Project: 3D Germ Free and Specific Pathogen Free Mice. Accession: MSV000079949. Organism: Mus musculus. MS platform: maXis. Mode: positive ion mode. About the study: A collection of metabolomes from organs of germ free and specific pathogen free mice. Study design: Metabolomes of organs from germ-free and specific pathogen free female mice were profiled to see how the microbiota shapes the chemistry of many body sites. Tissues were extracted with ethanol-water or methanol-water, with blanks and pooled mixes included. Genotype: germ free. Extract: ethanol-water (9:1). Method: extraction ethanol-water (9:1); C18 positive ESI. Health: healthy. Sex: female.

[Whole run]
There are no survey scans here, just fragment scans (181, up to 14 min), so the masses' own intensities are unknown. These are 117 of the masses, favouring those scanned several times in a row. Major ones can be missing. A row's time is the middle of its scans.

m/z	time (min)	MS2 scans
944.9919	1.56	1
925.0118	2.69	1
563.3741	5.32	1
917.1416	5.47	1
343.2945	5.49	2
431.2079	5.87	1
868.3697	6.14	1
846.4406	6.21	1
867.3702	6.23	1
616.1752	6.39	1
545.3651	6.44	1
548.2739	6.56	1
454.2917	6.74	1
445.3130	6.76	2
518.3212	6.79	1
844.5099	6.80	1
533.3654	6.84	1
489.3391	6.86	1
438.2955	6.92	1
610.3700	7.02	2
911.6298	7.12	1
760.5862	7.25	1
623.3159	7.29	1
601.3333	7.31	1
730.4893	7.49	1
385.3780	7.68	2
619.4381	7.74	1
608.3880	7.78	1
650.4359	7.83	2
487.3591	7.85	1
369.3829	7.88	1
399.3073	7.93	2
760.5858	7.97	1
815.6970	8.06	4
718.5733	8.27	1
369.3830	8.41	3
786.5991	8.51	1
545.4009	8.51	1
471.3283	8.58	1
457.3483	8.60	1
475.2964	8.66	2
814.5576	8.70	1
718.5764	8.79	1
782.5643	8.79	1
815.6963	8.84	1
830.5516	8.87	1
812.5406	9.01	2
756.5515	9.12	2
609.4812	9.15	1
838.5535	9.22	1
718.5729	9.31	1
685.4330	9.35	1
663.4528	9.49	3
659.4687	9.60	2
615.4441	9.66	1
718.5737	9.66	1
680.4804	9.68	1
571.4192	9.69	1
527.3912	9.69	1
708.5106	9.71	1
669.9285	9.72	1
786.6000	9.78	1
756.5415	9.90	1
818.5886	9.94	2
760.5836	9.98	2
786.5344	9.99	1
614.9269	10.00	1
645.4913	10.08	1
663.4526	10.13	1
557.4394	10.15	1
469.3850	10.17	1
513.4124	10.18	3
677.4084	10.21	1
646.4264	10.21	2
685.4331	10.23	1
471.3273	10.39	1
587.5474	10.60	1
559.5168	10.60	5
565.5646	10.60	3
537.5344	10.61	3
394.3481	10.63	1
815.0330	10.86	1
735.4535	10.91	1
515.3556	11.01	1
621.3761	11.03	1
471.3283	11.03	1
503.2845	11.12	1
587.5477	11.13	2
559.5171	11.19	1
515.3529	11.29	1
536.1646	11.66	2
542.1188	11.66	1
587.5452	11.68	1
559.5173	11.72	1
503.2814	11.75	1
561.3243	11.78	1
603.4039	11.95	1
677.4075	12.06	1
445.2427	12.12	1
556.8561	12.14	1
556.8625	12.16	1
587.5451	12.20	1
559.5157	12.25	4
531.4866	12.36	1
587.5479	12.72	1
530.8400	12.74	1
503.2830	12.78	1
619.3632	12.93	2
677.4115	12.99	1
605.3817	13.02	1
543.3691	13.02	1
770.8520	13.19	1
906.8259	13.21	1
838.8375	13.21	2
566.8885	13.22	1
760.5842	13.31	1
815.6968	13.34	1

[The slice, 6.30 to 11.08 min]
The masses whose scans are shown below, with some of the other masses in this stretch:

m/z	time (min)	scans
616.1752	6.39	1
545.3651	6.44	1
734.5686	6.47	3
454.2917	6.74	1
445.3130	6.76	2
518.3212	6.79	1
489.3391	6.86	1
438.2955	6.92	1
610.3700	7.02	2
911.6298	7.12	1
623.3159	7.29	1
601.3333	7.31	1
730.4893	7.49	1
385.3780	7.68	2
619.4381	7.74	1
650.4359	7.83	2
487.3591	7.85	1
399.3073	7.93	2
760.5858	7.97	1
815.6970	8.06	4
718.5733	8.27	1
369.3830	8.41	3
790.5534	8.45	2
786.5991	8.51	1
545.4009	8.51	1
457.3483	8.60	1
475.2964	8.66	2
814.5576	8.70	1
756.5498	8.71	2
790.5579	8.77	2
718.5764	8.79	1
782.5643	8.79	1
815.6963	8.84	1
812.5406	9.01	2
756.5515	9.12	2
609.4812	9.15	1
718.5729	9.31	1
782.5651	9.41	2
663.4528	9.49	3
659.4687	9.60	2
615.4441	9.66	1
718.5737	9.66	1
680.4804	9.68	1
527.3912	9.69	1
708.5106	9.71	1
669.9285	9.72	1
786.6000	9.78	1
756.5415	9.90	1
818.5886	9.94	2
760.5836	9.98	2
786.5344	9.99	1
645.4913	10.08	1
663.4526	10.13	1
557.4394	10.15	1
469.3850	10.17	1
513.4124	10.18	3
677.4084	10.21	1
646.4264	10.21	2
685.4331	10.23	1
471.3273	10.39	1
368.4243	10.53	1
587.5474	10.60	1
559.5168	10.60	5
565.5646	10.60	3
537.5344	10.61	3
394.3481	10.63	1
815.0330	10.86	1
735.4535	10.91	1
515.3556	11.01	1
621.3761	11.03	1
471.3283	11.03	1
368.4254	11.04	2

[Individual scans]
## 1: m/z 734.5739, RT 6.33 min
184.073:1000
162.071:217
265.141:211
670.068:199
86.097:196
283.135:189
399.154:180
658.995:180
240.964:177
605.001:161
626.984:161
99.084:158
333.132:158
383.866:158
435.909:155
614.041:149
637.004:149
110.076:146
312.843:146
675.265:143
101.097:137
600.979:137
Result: Small ions: 101.097 C6H13O+, 86.097 C5H12N+. No confident formula. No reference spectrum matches.

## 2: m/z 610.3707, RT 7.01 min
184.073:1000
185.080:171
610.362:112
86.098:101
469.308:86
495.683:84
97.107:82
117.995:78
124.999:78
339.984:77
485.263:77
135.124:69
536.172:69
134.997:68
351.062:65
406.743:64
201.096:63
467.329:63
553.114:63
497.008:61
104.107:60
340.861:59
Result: Likely formula C29H56NO10P ([M+H]+, ion C29H57NO10P+). Confidence 0.81.
Annotated peaks:
- 469.308 = C26H46O5P+
- 467.329 = C27H48O4P+
- 185.080 = C9H13O4+
- 184.073 = C5H15NO4P+
- 104.107 = C5H14NO+

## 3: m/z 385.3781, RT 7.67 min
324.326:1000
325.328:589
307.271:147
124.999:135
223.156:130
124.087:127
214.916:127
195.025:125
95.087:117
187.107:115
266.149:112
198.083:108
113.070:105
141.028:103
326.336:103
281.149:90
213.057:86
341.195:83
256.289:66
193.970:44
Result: Best ion formula, uncertain: C23H49N2O2+. A better scan would help confirm this. Some main peaks are unassigned, so the spectrum may be mixed.

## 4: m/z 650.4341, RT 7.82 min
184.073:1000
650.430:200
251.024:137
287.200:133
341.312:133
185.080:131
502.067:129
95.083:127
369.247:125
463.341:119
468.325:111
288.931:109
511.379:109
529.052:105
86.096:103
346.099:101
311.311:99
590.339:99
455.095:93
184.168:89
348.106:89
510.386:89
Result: Likely formula C33H64NO9P ([M+H]+, ion C33H65NO9P+). A better scan would help confirm this. Confidence 0.79.
Annotated peaks:
- 511.379 = C29H54NO4P+•
- 468.325 = C30H44O4+•
- 287.200 = C19H27O2+
- 185.080 = C9H13O4+
- 184.073 = C5H15NO4P+
- 86.096 = C5H12N+

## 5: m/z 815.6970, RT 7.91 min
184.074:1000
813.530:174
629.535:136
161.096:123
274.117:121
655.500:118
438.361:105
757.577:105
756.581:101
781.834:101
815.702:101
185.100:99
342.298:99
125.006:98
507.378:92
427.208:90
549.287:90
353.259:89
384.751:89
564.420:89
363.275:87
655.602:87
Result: Likely formula C47H95N2O6P ([M+H]+, ion C47H96N2O6P+). Confidence 0.74.
Annotated peaks:
- 815.702 = precursor
- 629.535 = C36H74N2O4P+
- 507.378 = C27H56O6P+
- 184.074 = C5H15NO4P+
- 161.096 = C11H13O+

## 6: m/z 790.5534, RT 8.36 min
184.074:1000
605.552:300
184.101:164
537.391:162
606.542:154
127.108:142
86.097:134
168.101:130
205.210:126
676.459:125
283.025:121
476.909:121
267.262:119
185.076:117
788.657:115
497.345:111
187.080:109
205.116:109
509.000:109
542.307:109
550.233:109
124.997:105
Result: Best ion formula, uncertain: C42H81NO10P+. A better scan would help confirm this. Confidence 0.86.
Annotated peaks:
- 606.542 = C38H72NO4+
- 605.552 = C39H73O4+
- 542.307 = C24H49NO10P+
- 537.391 = C28H58O7P+
- 497.345 = C28H49O7+
- 184.074 = C5H15NO4P+
- 86.097 = C5H12N+

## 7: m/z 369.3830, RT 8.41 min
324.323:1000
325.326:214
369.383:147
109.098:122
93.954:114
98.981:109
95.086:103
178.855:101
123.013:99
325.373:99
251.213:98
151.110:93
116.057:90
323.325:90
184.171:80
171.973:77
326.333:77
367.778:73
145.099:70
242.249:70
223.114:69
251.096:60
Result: The ion is C23H49N2O+. A better scan would help confirm this.

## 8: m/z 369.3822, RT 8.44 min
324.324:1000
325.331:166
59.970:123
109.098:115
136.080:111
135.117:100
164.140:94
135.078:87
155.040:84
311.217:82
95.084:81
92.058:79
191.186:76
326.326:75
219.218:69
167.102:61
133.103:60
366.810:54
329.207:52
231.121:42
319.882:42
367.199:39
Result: Best ion formula, uncertain: C23H49N2O+. Confidence 0.61.
Annotated peaks:
- 324.324 = C21H42NO+ (loss of C2H7N)
- 135.117 = C10H15+
Candidates for C23H48N2O [M+H]+, with the chance of each:
- Stearamidopropyl dimethylamine, CCCCCCCCCCCCCCCCCC(=O)NCCCN(C)C: 0.39
- N-[3-(dimethylamino)propyl]-16-methylheptadecanamide, CC(C)CCCCCCCCCCCCCCC(=O)NCCCN(C)C: 0.07
- not listed: 0.54

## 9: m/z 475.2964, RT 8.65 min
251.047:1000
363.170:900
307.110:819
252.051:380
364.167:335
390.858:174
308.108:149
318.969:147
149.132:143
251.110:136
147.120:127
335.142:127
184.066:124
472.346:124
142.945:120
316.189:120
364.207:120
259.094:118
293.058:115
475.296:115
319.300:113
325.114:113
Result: Likely formula C28H43O4P ([M+H]+, ion C28H44O4P+). Confidence 0.75.
Annotated peaks:
- 475.296 = precursor
- 363.170 = C20H28O4P+
- 335.142 = C18H24O4P+
- 319.300 = C22H39O+
- 307.110 = C16H20O4P+
- 251.047 = C12H12O4P+
- 149.132 = C11H17+
Candidates for C28H43O4P [M+H]+, with the chance of each:
- CC(C)(C)CC(C)(C)c1ccc(OP(=O)(O)Oc2ccc(C(C)(C)CC(C)(C)C)cc2)cc1: 0.20
- bis(4-tert-butylphenyl) 2-ethylhexyl phosphate, CCCCC(CC)COP(=O)(Oc1ccc(C(C)(C)C)cc1)Oc1ccc(C(C)(C)C)cc1: 0.09
- bis(2,4-ditert-butylphenyl) hydrogen phosphate, CC(C)(C)c1ccc(OP(=O)(O)Oc2ccc(C(C)(C)C)cc2C(C)(C)C)c(C(C)(C)C)c1: 0.07
- bis(4-octylphenyl) hydrogen phosphate, CCCCCCCCc1ccc(OP(=O)(O)Oc2ccc(CCCCCCCC)cc2)cc1: 0.07
- 2-hexyldecyl diphenyl phosphate, CCCCCCCCC(CCCCCC)COP(=O)(Oc1ccccc1)Oc1ccccc1: 0.06
- not listed: 0.51

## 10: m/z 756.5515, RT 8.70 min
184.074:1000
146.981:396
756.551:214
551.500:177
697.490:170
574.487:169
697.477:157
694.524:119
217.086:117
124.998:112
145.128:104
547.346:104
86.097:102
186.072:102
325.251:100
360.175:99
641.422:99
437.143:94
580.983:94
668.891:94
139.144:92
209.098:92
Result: Probably PC 34:3, C42H78NO8P, as [M+H]+. Confidence 0.74.
Annotated peaks:
- 756.551 = precursor
- 697.477 = C39H70O8P+ (loss of C3H9N)
- 217.086 = C13H13O3+
- 184.074 = C5H15NO4P+
- 86.097 = C5H12N+

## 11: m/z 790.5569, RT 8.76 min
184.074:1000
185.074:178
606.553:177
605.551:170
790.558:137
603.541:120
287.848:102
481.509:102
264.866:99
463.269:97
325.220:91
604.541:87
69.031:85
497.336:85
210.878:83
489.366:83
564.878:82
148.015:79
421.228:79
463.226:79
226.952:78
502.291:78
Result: Best ion formula, uncertain: C42H81NO10P+. Confidence 0.84. Likely class: Glycerophospholipids.
Annotated peaks:
- 790.558 = precursor
- 605.551 = C39H73O4+
- 604.541 = C35H75NO4P+
- 502.291 = C25H45NO7P+
- 184.074 = C5H15NO4P+
- 148.015 = C4H7NO3P+

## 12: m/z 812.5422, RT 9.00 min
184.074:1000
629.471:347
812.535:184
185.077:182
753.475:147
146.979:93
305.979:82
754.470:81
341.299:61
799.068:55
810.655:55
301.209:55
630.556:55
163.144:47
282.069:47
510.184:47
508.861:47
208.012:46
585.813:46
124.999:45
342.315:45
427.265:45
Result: Likely formula C44H78NO10P ([M+H]+, ion C44H79NO10P+). Confidence 0.77.
Annotated peaks:
- 812.535 = precursor
- 754.470 = C40H69NO10P+ (loss of C4H10)
- 427.265 = C30H35O2+
- 342.315 = C24H40N+
- 184.074 = C5H15NO4P+

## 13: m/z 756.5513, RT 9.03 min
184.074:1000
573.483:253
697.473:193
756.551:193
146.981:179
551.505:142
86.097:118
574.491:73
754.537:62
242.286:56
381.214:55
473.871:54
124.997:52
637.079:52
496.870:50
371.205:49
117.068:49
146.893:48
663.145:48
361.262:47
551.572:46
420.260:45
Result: Likely formula C42H79NO8P ([M]+, ion C42H79NO8P+). Confidence 0.74. Likely class: Glycerophospholipids.
Annotated peaks:
- 756.551 = precursor
- 551.505 = C35H67O4+
- 184.074 = C5H15NO4P+
- 86.097 = C5H12N+

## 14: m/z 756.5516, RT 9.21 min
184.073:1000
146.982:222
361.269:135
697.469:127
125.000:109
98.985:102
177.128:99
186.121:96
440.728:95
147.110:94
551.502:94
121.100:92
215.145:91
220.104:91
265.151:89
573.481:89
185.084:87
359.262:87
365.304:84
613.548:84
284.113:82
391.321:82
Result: Likely formula C42H78NO8P ([M+H]+, ion C42H79NO8P+). Confidence 0.85. Likely class: Glycerophospholipids.
Annotated peaks:
- 551.502 = C35H67O4+
- 391.321 = C25H43O3+
- 365.304 = C23H41O3+
- 184.073 = C5H15NO4P+
- 177.128 = C12H17O+
- 125.000 = C2H6O4P+
- 121.100 = C9H13+
- 98.985 = H4O4P+

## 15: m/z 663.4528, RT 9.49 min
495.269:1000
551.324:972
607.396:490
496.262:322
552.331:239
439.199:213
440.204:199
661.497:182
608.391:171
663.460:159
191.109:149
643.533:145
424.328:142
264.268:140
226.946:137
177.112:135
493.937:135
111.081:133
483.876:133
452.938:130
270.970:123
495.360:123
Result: [M+H]+ of C42H63O4P; a weak lead is Tris(2,4-di-tert-butylphenyl)phosphate, CC(C)(C)c1ccc(OP(=O)(Oc2ccc(C(C)(C)C)cc2C(C)(C)C)Oc2ccc(C(C)(C)C)cc2C(C)(C)C)c(C(C)(C)C)c1 or something close to it.

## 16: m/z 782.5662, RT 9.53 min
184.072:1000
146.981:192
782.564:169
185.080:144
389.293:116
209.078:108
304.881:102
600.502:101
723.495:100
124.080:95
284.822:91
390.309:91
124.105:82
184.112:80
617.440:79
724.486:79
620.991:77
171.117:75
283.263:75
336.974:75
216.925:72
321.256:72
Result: Likely formula C44H80NO8P ([M+H]+, ion C44H81NO8P+). Confidence 0.90.
Annotated peaks:
- 782.564 = precursor
- 723.495 = C41H72O8P+ (loss of C3H9N)
- 600.502 = C38H66NO4+
- 389.293 = C24H39NO3+•
- 283.263 = C18H35O2+
- 185.080 = C9H13O4+
- 184.112 = C13H14N+
- 171.117 = C13H15+

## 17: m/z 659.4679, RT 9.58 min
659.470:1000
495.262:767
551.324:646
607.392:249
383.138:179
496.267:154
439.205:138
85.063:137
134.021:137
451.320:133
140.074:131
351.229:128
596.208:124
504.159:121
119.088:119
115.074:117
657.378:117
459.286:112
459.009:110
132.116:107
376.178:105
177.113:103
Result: Best ion formula, uncertain: C34H68NaO10+. Another ion of the same compound would help confirm this. Some main peaks are unassigned, so the spectrum may be mixed.

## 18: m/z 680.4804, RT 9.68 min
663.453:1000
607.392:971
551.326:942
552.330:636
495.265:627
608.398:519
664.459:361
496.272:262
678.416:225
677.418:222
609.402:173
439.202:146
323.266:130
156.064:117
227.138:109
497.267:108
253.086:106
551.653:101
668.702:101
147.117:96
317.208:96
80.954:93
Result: [M+NH4]+ of C42H63O4P, probably Tris(2,4-di-tert-butylphenyl)phosphate, CC(C)(C)c1ccc(OP(=O)(Oc2ccc(C(C)(C)C)cc2C(C)(C)C)Oc2ccc(C(C)(C)C)cc2C(C)(C)C)c(C(C)(C)C)c1. Confidence 0.80. Likely class: Organic phosphoric acids and derivatives.
Annotated peaks:
- 664.459 = C42H65O4P+•
- 663.453 = C42H64O4P+ (loss of NH3)
- 608.398 = C38H57O4P+•
- 607.392 = C38H56O4P+ (loss of C4H11N)
- 551.326 = C34H48O4P+
- 496.272 = C30H41O4P+•
- 495.265 = C30H40O4P+
- 439.202 = C26H32O4P+
- 147.117 = C11H15+
Candidates for C42H63O4P [M+NH4]+, with the chance of each:
- Tris(2,4-di-tert-butylphenyl)phosphate, CC(C)(C)c1ccc(OP(=O)(Oc2ccc(C(C)(C)C)cc2C(C)(C)C)Oc2ccc(C(C)(C)C)cc2C(C)(C)C)c(C(C)(C)C)c1: 0.80
- not listed: 0.20

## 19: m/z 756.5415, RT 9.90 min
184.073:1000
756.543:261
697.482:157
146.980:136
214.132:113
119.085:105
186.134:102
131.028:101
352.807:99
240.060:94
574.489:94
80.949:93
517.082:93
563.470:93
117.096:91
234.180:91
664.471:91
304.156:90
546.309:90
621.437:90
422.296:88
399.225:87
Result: Small ions: 119.085 C9H11+. No confident formula. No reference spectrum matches.

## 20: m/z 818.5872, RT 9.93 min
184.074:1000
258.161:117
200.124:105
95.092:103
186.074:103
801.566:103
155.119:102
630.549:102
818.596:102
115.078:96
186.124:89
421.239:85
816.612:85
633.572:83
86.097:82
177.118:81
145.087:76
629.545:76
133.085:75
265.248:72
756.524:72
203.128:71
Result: Probably PC 36:2;O2, C44H84NO10P, as [M+H]+. Confidence 0.74.
Annotated peaks:
- 818.596 = precursor
- 801.566 = C44H82O10P+ (loss of NH3)
- 421.239 = C27H33O4+
- 203.128 = C10H19O4+
- 184.074 = C5H15NO4P+
- 145.087 = C7H13O3+
- 86.097 = C5H12N+

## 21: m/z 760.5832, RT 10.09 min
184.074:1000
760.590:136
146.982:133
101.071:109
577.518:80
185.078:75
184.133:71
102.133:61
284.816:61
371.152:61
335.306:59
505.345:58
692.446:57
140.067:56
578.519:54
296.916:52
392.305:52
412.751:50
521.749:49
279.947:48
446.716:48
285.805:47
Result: Probably PC 34:1, C42H82NO8P, as [M+H]+. Confidence 0.74.
Annotated peaks:
- 760.590 = precursor
- 577.518 = C37H69O4+
- 184.133 = C10H18NO2+
- 184.074 = C5H15NO4P+

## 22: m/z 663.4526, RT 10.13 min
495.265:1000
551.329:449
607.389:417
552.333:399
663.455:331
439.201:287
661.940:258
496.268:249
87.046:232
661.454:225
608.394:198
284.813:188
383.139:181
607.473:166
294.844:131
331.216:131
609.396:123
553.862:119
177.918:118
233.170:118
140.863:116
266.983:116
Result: Likely formula C42H63O4P ([M+H]+, ion C42H64O4P+).

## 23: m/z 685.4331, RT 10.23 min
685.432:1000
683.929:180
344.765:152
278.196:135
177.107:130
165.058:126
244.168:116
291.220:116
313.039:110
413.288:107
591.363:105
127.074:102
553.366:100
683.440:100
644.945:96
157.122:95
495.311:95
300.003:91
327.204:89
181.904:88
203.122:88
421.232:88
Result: Best ion formula, uncertain: C42H63NaO4P+. Another ion of the same compound would help confirm this.

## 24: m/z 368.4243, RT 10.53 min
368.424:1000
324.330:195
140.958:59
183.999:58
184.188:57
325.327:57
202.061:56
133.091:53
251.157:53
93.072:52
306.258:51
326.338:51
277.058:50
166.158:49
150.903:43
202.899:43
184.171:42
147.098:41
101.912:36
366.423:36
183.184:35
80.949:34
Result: Best ion formula, uncertain: C25H54N+.

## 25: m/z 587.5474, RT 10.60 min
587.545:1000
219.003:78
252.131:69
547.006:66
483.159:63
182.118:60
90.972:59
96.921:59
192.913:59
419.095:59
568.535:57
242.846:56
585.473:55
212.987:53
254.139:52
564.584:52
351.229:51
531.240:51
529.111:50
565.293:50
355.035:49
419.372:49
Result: Best ion formula, uncertain: C36H72N2NaO2+. Another ion of the same compound would help confirm this.

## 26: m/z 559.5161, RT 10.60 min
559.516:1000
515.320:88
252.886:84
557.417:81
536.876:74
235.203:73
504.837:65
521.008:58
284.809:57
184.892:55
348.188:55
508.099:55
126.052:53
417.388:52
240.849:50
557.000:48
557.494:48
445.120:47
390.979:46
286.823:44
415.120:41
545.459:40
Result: Best ion formula, uncertain: C34H68N2NaO2+. Another ion of the same compound would help confirm this.

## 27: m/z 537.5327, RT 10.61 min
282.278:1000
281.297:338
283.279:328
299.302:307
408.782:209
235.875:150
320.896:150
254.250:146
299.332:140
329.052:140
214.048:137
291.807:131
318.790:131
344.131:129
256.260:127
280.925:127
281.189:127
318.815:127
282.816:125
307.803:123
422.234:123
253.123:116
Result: Best ion formula, uncertain: C34H69N2O2+. Some main peaks are unassigned, so the spectrum may be mixed.

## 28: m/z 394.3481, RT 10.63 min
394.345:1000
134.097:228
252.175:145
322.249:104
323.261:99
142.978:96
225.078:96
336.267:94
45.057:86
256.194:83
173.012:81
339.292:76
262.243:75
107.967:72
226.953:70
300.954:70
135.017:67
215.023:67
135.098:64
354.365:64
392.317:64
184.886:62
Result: The ion is C28H44N+. A better scan would help confirm this.

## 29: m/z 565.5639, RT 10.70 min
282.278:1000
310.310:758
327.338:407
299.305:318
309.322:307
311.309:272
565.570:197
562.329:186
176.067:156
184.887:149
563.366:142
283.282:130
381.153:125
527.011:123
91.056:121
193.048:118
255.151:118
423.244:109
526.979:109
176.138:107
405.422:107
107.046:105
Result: Best ion formula, uncertain: C36H73N2O2+.

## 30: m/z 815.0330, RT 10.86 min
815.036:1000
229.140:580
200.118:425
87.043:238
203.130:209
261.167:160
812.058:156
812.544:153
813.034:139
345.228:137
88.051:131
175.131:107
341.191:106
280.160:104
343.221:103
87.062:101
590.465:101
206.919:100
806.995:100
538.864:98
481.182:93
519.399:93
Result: Small ions: 87.043 C4H7O2+. No confident formula. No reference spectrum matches.

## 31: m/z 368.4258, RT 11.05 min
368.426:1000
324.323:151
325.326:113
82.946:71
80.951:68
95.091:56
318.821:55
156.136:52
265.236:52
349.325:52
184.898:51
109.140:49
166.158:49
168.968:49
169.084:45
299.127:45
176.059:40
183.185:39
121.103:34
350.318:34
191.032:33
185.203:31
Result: Best ion formula, uncertain: C25H54N+. A better scan would help confirm this.

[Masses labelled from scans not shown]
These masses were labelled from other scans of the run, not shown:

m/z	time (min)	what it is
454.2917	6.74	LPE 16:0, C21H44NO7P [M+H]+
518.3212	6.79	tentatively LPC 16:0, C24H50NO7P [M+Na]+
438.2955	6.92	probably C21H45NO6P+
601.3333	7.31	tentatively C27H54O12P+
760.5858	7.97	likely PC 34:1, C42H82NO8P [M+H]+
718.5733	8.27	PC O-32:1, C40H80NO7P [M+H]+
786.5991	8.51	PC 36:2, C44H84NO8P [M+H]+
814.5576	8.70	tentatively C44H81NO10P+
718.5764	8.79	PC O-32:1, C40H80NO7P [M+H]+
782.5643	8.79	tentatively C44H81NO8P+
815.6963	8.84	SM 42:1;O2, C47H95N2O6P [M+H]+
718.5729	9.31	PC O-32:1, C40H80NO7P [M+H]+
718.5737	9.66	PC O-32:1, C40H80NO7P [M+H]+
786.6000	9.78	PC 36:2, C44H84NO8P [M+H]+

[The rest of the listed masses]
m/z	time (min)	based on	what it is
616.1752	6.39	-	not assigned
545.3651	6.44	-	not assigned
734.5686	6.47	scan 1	not assigned
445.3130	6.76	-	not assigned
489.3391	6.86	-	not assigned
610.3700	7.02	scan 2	probably C29H56NO10P [M+H]+
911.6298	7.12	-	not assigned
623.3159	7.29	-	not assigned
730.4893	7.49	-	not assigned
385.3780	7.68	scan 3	tentatively C23H49N2O2+ (the spectrum may be mixed)
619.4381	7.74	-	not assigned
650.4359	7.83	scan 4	probably C33H64NO9P [M+H]+
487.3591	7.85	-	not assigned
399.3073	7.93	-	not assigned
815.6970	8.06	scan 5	probably C47H95N2O6P [M+H]+
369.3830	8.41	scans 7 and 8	probably C23H49N2O+
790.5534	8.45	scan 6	tentatively C42H81NO10P+
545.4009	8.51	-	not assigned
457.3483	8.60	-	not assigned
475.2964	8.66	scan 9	probably C28H43O4P [M+H]+
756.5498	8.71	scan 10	likely PC 34:3, C42H78NO8P [M+H]+
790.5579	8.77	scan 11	tentatively C42H81NO10P+
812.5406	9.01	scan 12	probably C44H78NO10P [M+H]+
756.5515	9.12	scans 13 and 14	probably C42H79NO8P [M]+
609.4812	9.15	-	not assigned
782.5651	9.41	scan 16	probably C44H80NO8P [M+H]+
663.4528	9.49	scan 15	tentatively Tris(2,4-di-tert-butylphenyl)phosphate or an isomer, C42H63O4P [M+H]+, usually a lab contaminant
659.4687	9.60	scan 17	tentatively C34H68NaO10+ (the spectrum may be mixed)
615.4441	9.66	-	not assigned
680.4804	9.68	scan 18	likely Tris(2,4-di-tert-butylphenyl)phosphate, C42H63O4P [M+NH4]+, usually a lab contaminant
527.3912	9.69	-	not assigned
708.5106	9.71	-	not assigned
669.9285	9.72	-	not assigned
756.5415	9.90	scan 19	not assigned
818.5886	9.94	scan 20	likely PC 36:2;O2, C44H84NO10P [M+H]+
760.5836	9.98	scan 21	likely PC 34:1, C42H82NO8P [M+H]+
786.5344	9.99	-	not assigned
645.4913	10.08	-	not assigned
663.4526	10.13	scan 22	probably C42H63O4P [M+H]+
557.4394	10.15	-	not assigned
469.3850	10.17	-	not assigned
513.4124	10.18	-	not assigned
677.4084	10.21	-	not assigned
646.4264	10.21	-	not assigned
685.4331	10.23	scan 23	tentatively C42H63NaO4P+
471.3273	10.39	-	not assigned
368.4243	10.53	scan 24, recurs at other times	tentatively C25H54N+ (perhaps background, or a peak's tail)
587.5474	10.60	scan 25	tentatively C36H72N2NaO2+
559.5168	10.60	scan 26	tentatively C34H68N2NaO2+
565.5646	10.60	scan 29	tentatively C36H73N2O2+
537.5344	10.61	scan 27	tentatively C34H69N2O2+ (the spectrum may be mixed)
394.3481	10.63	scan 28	probably C28H44N+
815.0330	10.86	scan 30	not assigned
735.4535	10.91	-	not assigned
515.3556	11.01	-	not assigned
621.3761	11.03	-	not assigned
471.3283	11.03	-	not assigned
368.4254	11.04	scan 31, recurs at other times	tentatively C25H54N+ (perhaps background, or a peak's tail)